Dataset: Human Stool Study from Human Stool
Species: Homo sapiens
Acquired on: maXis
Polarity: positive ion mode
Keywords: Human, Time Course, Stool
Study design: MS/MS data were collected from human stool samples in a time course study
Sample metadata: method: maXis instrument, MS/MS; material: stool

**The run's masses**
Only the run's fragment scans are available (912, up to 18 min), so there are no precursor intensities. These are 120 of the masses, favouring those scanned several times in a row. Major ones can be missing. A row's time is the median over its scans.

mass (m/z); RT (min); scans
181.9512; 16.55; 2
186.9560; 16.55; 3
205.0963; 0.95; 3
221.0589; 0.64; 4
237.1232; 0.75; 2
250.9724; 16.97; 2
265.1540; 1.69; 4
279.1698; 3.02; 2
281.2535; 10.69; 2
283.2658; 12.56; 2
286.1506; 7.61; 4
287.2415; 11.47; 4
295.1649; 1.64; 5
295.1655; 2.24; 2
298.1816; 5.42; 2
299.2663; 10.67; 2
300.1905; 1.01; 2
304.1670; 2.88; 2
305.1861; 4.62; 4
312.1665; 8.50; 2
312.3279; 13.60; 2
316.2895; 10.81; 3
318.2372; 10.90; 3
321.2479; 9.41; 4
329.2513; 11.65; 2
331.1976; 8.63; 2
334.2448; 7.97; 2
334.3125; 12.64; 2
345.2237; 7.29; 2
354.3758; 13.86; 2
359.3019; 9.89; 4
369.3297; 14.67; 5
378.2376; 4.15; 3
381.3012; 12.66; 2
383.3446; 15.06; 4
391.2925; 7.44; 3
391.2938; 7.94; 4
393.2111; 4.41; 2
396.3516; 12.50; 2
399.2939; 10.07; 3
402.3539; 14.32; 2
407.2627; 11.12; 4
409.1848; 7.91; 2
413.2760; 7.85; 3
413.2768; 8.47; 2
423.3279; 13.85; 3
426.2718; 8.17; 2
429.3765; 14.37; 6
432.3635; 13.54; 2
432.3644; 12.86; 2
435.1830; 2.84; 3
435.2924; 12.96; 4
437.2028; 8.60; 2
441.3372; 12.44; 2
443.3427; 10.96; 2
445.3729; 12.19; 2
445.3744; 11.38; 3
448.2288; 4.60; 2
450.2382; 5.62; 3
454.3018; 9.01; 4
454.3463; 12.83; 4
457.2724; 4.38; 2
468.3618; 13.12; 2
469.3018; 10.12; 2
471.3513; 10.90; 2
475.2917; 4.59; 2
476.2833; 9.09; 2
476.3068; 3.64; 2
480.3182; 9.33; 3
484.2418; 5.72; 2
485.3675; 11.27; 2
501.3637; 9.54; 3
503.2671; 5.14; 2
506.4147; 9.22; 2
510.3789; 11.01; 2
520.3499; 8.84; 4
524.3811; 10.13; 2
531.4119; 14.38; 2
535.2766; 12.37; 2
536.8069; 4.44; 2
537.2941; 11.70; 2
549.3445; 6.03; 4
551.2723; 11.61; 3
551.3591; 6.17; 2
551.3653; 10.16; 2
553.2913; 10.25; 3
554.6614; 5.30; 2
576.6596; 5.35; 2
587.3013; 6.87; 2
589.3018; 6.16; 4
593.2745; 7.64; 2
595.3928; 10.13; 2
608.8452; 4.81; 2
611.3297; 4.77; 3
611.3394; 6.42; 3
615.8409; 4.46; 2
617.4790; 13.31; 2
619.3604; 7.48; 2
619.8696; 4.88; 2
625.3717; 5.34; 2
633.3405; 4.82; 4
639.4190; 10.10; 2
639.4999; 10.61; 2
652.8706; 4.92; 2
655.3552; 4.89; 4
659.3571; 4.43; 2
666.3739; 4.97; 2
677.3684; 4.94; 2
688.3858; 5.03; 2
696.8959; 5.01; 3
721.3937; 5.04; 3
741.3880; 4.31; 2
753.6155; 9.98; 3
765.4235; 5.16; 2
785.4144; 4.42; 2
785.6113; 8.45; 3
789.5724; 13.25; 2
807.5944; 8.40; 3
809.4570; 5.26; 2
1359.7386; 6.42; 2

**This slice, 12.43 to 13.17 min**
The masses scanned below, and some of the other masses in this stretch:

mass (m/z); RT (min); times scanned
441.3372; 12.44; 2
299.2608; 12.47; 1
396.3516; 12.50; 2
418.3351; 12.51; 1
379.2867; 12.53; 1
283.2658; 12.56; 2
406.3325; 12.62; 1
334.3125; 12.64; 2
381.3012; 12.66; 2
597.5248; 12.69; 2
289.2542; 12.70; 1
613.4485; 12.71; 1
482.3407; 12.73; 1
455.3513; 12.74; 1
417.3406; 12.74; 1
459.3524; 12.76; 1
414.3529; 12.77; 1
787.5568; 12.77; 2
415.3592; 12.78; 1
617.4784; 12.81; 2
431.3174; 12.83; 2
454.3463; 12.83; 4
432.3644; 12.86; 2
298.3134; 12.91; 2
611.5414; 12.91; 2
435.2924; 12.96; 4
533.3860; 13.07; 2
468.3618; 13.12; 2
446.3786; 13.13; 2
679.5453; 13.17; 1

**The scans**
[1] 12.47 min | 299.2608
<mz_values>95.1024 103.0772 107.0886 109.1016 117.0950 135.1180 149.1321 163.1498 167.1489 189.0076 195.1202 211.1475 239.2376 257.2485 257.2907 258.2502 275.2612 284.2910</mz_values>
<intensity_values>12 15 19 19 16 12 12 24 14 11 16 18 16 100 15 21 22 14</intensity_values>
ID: Losses from the precursor: C2H2O to 257.2485, C2H4O2 to 239.2376. Ion formula probably C18H35O3+. This scan alone may not settle the call. Some main peaks are unassigned, so the spectrum may be mixed.

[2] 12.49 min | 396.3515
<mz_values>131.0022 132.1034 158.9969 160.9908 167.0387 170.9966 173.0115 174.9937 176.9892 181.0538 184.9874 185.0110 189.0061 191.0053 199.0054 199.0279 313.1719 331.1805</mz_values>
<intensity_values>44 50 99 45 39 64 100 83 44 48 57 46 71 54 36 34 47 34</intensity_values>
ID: Ion formula probably C24H46NO3+. This scan alone may not settle the call. Some main peaks are unassigned, so the spectrum may be mixed.

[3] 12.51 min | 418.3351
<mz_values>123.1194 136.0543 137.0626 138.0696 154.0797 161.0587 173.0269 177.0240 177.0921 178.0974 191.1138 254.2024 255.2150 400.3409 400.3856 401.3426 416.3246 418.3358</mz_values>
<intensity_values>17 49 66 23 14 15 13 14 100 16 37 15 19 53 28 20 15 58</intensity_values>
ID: Ion formula probably C26H44NO3+. This scan alone may not settle the call. Some main peaks are unassigned, so the spectrum may be mixed.

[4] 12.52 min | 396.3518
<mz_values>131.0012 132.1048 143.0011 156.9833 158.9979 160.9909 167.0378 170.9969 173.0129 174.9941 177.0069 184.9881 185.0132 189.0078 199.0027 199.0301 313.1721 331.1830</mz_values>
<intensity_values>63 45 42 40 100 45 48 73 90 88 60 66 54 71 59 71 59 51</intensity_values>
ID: Ion formula probably C24H46NO3+. This scan alone may not settle the call. Some main peaks are unassigned, so the spectrum may be mixed.

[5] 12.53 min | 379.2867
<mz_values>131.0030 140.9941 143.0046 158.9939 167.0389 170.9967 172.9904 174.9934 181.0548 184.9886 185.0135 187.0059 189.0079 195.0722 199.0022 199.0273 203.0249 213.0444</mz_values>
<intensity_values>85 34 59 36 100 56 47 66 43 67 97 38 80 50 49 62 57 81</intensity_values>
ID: Ion formula probably C23H39O4+. This scan alone may not settle the call. Some main peaks are unassigned, so the spectrum may be mixed.

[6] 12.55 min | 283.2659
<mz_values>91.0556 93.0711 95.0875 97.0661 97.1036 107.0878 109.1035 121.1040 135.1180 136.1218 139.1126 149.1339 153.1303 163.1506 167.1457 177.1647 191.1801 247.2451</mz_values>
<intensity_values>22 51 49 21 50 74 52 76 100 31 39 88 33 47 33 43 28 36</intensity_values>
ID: Losses from the precursor: 2 H2O to 247.2451. Composition C18H35O2+; not identified further. This scan alone may not settle the call. Some main peaks are unassigned, so the spectrum may be mixed.

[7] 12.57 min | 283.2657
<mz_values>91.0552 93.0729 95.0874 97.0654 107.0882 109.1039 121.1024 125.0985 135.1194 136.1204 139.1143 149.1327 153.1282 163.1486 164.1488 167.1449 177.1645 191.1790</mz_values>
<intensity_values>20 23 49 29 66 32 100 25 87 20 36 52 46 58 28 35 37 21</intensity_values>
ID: Composition C18H35O2+; not identified further. This scan alone may not settle the call. Some main peaks are unassigned, so the spectrum may be mixed.

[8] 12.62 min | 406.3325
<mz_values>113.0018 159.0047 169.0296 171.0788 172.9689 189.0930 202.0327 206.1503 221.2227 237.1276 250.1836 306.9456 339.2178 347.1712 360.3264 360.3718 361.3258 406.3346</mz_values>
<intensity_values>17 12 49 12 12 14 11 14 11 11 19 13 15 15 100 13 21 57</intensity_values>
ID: Losses from the precursor: CH2O2 to 360.3264. Ion formula probably C25H44NO3+. Some main peaks are unassigned, so the spectrum may be mixed.

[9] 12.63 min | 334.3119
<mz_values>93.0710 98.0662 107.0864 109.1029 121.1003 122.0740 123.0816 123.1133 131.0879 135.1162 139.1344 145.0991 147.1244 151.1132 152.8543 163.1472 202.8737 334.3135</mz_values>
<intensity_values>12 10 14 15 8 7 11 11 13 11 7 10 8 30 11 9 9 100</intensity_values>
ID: Ion formula probably C22H40NO+. This scan alone may not settle the call.

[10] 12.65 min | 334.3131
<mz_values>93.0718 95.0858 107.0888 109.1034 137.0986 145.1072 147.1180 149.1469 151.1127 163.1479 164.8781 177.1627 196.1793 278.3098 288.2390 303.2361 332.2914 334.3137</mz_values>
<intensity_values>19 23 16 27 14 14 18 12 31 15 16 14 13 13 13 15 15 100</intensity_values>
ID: Ion formula probably C22H40NO+. This scan alone may not settle the call.

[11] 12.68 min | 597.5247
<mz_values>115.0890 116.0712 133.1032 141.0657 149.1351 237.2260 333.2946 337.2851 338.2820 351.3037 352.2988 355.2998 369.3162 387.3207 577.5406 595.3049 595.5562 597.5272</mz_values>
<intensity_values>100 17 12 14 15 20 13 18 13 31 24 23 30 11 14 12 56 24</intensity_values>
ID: Small ions: 116.0712 C5H10NO2+. No formula scored well. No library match.

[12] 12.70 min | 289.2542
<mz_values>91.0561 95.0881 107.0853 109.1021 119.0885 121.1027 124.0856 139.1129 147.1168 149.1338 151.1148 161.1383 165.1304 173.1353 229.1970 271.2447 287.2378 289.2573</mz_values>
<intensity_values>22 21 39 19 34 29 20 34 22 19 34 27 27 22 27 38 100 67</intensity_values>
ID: Losses from the precursor: H2O to 271.2447. Small ions: 149.1338 C11H17+, 121.1027 C9H13+, 109.1021 C8H13+. Ranked ion formulas (unconfirmed): C20H33O+, score 0.87. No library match.

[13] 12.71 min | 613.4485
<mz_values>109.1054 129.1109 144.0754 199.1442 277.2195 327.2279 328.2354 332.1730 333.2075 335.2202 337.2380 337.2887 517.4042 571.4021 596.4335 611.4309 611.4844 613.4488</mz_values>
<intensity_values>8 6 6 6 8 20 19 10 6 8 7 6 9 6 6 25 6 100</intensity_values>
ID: Losses from the precursor: C3H6 to 571.4021. No formula scored well. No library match.

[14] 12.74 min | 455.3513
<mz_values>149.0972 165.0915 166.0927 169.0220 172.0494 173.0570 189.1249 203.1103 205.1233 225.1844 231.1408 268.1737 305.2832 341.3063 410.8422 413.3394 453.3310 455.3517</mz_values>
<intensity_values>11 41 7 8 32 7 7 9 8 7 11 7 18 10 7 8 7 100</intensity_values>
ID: Losses from the precursor: C2H2O to 413.3394. Ion formula probably C30H47O3+.

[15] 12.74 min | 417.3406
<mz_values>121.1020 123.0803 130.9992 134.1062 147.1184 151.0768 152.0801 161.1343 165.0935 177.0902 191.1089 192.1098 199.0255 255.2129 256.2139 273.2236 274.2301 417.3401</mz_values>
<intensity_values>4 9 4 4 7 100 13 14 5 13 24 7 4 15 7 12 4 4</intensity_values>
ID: Ion formula probably C27H45O3+. This scan alone may not settle the call. Confidence 0.71.
Possible structures for C27H44O3 [M+H]+ (probability):
  Tigogenin, CC1CCC2(OC1)OC1CC3C4CCC5CC(O)CCC5(C)C4CCC3(C)C1C2C (0.14)
  CC1CCC2(OC1)OC1CC3C4CCC5CCC(O)CC5(C)C4CCC3(C)C1C2C (0.07)
  CC1=C(CCC(C)CO)OC2CC3C4CCC5CC(O)CCC5(C)C4CCC3(C)C12 (0.06)
  CC1CCC2(OC1)OC1CC3C4CCC5CCCCC5(C)C4CC(O)C3(C)C1C2C (0.03)
  not listed (0.70)

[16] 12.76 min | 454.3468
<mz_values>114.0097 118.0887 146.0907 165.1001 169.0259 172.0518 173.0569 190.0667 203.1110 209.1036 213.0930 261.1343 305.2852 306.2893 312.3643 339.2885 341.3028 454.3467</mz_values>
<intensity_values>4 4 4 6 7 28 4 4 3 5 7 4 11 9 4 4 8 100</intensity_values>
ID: Small ions: 146.0907 C5H12N3O2+. No formula scored well. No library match.

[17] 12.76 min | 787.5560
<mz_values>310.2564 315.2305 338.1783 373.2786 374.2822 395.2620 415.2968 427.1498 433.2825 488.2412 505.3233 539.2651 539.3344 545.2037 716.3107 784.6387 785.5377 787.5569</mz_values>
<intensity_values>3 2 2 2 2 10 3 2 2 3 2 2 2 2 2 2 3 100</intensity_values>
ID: Ion formula probably C48H76NaO7+. Another ion of the same compound would help confirm this.

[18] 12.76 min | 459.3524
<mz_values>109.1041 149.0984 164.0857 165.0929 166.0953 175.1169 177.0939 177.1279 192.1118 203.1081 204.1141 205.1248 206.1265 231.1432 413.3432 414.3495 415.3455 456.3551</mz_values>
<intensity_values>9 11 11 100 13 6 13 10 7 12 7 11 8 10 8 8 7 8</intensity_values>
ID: Composition C29H47O4+; not identified further. This scan alone may not settle the call. Confidence 0.94.

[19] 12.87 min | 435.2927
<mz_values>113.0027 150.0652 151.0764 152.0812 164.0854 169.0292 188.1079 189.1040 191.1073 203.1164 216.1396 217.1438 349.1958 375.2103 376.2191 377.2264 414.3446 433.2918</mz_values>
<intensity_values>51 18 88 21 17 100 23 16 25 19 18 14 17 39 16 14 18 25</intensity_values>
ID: Losses from the precursor: C3H9N to 376.2191. No formula scored well. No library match.

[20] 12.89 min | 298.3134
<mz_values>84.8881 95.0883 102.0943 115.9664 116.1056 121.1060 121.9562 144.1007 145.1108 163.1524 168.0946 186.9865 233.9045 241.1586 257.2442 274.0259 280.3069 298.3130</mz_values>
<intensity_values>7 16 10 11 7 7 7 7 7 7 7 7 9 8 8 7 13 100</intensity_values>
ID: Ion formula probably C19H40NO+. This scan alone may not settle the call.

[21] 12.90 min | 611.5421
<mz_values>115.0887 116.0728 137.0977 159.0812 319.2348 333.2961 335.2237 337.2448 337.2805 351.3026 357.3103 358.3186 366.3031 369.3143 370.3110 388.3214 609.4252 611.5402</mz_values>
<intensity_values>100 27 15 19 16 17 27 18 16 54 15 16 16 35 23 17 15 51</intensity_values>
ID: Ion C36H71N2O5+, likely [M+H]+ of C36H70N2O5; structure open. This scan alone may not settle the call. Confidence 0.81.
Possible structures for C36H70N2O5 [M+H]+ (probability):
  CCCCCCCCCCCCCC(CC(=O)NC(CCCN)C(=O)O)OC(=O)CCCCCCCCCCCC(C)C (in silico) (0.06)
  NAOrn 15:0/16:0, CCCCCCCCCCCCCCC(=O)OC(CCCCCCCC)CCCCCCC(=O)NC(CCCN)C(=O)O (0.06)
  CCCCCCCCCCCCCCC(=O)OC(CCCCCCCCCCCCC)CC(=O)NC(CCCN)C(=O)O (in silico) (0.03)
  not listed (0.85)

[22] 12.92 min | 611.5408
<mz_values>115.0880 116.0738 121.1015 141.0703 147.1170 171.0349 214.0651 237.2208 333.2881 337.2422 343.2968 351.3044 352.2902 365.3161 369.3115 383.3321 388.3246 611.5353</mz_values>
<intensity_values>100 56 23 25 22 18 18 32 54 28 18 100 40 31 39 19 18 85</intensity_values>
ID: Ion C36H71N2O5+, likely [M+H]+ of C36H70N2O5; structure open. Confidence 0.89. Class: Carboxylic acids and derivatives. This scan alone may not settle the call.
Possible structures for C36H70N2O5 [M+H]+ (probability):
  CCCCCCCCCCCCCC(CC(=O)NC(CCCN)C(=O)O)OC(=O)CCCCCCCCCCCC(C)C (in silico) (0.06)
  NAOrn 15:0/16:0, CCCCCCCCCCCCCCC(=O)OC(CCCCCCCC)CCCCCCC(=O)NC(CCCN)C(=O)O (0.06)
  CCCCCCCCCCCCCCC(=O)OC(CCCCCCCCCCCCC)CC(=O)NC(CCCN)C(=O)O (in silico) (0.03)
  not listed (0.85)

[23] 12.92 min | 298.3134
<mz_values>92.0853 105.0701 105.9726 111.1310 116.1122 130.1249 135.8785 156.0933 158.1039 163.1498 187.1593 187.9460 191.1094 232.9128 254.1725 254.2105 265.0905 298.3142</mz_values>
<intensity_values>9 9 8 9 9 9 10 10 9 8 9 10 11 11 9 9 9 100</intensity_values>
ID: Ion formula probably C19H40NO+. This scan alone may not settle the call.

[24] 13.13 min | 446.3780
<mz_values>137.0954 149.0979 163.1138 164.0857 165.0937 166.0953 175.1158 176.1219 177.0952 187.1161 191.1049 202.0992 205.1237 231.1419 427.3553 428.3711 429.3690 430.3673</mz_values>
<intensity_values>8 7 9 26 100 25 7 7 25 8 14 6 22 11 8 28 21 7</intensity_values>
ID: Losses from the precursor: H2O to 428.3711. No formula scored well. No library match.

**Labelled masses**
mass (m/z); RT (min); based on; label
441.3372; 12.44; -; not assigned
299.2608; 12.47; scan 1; tentatively C18H35O3+ (the spectrum may be mixed)
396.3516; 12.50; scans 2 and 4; tentatively C24H46NO3+ (the spectrum may be mixed)
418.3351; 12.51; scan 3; tentatively C26H44NO3+ (the spectrum may be mixed)
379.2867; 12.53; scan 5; tentatively C23H39O4+ (the spectrum may be mixed)
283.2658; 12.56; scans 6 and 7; probably C18H35O2+ (the spectrum may be mixed)
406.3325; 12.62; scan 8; tentatively C25H44NO3+ (the spectrum may be mixed)
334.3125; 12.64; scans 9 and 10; tentatively C22H40NO+
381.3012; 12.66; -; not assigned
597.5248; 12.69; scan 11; not assigned
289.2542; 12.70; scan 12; not assigned
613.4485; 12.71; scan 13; not assigned
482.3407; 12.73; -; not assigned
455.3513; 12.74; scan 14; tentatively C30H47O3+
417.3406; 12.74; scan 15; tentatively C27H45O3+
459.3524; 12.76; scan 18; probably C29H47O4+
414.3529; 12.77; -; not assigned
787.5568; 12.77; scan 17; tentatively C48H76NaO7+
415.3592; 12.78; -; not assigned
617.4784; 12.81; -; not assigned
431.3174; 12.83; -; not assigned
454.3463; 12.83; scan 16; not assigned
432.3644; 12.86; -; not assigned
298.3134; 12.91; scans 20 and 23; tentatively C19H40NO+
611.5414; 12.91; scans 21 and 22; probably C36H70N2O5 [M+H]+
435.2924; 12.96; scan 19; not assigned
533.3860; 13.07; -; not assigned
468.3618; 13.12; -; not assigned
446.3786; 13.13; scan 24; not assigned
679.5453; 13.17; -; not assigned